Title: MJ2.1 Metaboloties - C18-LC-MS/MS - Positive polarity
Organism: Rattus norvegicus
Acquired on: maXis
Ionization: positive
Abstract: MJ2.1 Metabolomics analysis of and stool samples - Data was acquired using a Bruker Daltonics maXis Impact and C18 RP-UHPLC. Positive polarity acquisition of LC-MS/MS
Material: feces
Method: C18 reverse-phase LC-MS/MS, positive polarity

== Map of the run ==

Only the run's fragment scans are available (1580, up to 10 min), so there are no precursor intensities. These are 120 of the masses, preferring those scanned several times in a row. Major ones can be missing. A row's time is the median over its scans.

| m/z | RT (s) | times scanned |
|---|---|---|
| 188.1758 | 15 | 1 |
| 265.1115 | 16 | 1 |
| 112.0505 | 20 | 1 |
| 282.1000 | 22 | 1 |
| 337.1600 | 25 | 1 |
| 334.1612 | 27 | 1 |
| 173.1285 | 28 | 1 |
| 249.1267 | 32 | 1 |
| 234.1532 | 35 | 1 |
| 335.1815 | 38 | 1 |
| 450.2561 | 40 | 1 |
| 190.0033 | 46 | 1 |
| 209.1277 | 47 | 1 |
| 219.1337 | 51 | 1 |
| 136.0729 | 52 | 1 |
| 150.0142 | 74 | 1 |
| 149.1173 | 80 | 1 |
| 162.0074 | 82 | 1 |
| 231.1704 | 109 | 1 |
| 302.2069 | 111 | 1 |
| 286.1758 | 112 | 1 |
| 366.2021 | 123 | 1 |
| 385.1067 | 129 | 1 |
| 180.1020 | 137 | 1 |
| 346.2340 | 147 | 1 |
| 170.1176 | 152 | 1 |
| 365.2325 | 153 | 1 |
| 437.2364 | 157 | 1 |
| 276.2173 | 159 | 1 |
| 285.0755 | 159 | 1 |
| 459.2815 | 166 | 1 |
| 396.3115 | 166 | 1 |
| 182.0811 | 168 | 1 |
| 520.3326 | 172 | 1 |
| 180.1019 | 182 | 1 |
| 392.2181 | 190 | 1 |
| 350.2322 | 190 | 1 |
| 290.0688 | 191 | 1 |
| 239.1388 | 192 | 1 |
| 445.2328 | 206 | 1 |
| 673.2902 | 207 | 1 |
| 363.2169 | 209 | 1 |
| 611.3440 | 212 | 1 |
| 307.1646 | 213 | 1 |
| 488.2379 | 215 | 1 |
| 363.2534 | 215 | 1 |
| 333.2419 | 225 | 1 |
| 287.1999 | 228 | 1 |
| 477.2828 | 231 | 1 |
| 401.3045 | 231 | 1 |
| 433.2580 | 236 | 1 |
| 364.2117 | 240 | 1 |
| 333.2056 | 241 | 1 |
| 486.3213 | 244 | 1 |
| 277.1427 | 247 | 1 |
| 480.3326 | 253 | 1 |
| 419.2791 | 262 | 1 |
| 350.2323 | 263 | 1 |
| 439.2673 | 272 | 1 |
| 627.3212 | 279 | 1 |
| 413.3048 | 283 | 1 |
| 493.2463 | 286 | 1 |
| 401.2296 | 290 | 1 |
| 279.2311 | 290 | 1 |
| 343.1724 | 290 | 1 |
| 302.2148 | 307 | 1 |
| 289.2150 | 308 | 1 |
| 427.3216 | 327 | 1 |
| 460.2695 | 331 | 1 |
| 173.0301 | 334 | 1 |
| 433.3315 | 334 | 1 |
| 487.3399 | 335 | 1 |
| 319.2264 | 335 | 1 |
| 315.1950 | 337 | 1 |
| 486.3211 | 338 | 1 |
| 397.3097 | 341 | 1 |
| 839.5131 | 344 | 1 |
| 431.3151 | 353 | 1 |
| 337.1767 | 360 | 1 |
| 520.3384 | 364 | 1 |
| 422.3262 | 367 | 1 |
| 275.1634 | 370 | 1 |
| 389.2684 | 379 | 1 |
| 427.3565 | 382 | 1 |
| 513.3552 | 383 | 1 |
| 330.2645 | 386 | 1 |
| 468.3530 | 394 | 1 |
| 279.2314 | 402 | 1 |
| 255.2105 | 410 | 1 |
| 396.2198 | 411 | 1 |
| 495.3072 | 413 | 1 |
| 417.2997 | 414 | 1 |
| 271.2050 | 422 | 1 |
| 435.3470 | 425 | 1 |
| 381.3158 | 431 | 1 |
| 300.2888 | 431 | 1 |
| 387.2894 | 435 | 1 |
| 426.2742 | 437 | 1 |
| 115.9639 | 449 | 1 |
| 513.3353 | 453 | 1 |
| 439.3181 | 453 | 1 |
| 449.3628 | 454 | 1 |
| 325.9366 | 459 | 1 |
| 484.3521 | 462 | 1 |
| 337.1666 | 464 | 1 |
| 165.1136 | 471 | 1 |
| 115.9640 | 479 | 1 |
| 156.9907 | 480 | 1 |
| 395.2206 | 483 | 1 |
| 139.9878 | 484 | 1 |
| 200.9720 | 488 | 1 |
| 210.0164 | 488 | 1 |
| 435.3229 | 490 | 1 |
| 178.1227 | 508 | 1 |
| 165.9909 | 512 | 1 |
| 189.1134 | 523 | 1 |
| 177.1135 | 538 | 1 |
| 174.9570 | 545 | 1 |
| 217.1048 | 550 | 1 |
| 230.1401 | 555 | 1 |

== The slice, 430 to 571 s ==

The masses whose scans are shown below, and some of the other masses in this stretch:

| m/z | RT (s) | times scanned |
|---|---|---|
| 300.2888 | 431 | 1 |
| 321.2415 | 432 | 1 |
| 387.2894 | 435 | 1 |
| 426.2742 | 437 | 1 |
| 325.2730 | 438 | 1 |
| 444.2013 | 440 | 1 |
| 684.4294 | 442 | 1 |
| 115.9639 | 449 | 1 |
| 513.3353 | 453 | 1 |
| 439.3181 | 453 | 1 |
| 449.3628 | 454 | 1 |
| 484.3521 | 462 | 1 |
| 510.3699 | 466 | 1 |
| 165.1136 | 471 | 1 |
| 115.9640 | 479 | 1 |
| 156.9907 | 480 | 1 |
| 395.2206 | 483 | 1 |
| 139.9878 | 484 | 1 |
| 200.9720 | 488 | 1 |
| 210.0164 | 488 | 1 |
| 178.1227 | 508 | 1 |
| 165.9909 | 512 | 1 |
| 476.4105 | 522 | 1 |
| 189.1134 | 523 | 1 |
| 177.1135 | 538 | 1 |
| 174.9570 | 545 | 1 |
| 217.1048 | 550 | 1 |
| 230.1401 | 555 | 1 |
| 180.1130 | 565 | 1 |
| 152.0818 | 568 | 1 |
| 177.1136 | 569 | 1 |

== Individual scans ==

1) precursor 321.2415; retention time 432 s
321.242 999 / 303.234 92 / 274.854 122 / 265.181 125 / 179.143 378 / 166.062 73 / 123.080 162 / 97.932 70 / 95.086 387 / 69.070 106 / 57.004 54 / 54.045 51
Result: The ion is C20H33O3+. Confidence 1.00.
Peaks:
321.242 precursor
265.181 C16H25O3+ loss of C4H8
179.143 C12H19O+
166.062 C9H10O3+•
123.080 C8H11O+
95.086 C7H11+
69.070 C5H9+

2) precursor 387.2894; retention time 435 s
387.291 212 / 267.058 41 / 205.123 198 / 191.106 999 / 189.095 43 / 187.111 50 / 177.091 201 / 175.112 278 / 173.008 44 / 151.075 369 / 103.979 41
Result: Best ion formula, uncertain: C25H39O3+. Confidence 0.89.
Peaks:
387.291 precursor
205.123 C13H17O2+
191.106 C12H15O2+
187.111 C13H15O+
177.091 C11H13O2+
175.112 C12H15O+
151.075 C9H11O2+

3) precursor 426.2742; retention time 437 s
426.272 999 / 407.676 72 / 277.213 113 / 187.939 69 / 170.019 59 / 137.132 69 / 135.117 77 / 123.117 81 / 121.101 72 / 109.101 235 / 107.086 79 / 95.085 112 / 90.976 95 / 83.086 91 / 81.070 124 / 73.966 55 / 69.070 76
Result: Low-mass fragments fit 137.132 C10H17+, 135.117 C10H15+, 123.117 C9H15+, 121.101 C9H13+, 109.101 C8H13+, 107.086 C8H11+, 95.085 C7H11+, 83.086 C6H11+, 81.070 C6H9+, 69.070 C5H9+.

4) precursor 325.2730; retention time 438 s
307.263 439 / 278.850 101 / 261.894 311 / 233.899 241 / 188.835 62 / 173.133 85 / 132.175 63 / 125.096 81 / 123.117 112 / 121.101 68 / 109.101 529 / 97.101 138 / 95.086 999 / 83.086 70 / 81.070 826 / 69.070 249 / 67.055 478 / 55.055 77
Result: The ion is C20H37O3+. Confidence 1.00.
Peaks:
307.263 C20H35O2+ loss of H2O
173.133 C13H17+
125.096 C8H13O+
123.117 C9H15+
121.101 C9H13+
109.101 C8H13+
97.101 C7H13+
95.086 C7H11+
83.086 C6H11+
81.070 C6H9+
69.070 C5H9+
67.055 C5H7+
55.055 C4H7+

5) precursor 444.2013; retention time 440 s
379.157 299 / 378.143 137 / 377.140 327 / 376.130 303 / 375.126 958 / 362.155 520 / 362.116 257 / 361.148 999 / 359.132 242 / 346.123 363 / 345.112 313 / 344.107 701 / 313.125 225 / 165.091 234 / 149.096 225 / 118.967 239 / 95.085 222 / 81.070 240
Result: Low-mass fragments fit 95.085 C7H11+, 81.070 C6H9+.

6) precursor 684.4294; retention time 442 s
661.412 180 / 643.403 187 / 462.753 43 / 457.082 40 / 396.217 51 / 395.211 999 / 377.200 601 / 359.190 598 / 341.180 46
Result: Best ion formula, uncertain: C34H63NNaO11+. This ion alone may not settle the call. Confidence 0.61.
Peaks:
359.190 C14H31O10+
341.180 C14H29O9+

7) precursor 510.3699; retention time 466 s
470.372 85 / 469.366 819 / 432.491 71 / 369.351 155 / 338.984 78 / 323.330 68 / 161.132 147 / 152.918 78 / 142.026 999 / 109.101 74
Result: Tentatively CC(C)CCCC(C)C1CCC2C3CC=C4CC(OP(=O)(O)OCCN)CCC4(C)C3CCC12C or a related isomer (C29H52NO4P, [M+H]+). Confidence 0.55.
Structure candidates, most likely first:
0.23 CC(C)CCCC(C)C1CCC2C3CC=C4CC(OP(=O)(O)OCCN)CCC4(C)C3CCC12C as [M+H]+
0.04 CC(C)CCCC(C)C1CCC2C3CC=C4CC(OP5(=O)OCCO5)CCC4(C)C3CCC12C as [M+NH4]+
0.73 not listed
Peaks:
369.351 C27H45+
323.330 C22H43O+
161.132 C12H17+
142.026 C2H9NO4P+
109.101 C8H13+

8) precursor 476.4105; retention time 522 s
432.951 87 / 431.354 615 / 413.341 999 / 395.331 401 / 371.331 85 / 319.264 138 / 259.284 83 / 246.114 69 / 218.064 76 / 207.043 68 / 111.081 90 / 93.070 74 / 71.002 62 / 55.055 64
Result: The ion is C30H54NO3+. Confidence 0.99.
Peaks:
431.354 C28H47O3+ loss of C2H7N
413.341 C28H45O2+
395.331 C28H43O+
371.331 C26H43O+
319.264 C21H35O2+
111.081 C7H11O+
93.070 C7H9+
55.055 C4H7+

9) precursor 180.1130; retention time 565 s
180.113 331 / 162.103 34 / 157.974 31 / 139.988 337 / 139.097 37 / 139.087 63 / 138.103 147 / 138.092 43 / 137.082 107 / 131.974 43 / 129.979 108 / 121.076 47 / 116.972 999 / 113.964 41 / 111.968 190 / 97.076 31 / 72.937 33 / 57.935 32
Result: Best ion formula, uncertain: C9H14N3O+. This ion alone may not settle the call. Some main peaks are unassigned, so the spectrum may be mixed.

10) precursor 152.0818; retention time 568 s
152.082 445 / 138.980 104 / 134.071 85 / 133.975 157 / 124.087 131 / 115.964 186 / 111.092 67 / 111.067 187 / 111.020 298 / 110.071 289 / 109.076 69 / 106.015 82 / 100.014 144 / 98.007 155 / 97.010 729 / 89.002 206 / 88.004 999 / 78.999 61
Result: Best ion formula, uncertain: C7H10N3O+.

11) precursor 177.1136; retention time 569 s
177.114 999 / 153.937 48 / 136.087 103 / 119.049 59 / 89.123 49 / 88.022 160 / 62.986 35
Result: The ion is C9H13N4+. This scan alone may not settle the call.

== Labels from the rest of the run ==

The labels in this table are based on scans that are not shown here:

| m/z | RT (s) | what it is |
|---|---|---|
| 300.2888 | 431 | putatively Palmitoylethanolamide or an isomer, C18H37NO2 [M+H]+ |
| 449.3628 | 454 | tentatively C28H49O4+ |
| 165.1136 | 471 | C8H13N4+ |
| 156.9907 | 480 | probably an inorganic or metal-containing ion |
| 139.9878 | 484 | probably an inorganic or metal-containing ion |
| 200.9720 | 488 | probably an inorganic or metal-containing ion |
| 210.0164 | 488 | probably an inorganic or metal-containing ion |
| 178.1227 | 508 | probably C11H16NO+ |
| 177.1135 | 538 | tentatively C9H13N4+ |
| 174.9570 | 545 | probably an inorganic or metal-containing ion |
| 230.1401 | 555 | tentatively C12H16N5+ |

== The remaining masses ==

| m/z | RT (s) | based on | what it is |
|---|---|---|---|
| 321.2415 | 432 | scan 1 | C20H33O3+ |
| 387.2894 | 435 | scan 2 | tentatively C25H39O3+ |
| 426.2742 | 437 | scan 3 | unassigned |
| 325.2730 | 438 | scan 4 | C20H37O3+ |
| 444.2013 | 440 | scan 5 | unassigned |
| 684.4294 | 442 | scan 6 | tentatively C34H63NNaO11+ |
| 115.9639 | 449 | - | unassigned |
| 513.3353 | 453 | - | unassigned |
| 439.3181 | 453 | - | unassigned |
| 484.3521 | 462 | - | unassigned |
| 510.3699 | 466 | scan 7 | tentatively CC(C)CCCC(C)C1CCC2C3CC=C4CC(OP(=O)(O)OCCN)CCC4(C)C3CCC12C or an isomer, C29H52NO4P [M+H]+ |
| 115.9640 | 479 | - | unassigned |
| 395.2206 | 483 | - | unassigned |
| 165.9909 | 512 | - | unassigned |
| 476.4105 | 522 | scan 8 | C30H54NO3+ |
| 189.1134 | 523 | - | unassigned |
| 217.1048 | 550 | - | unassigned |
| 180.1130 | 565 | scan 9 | tentatively C9H14N3O+ (the spectrum may be mixed) |
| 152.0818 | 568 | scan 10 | tentatively C7H10N3O+ |
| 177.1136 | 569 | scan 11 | probably C9H13N4+ |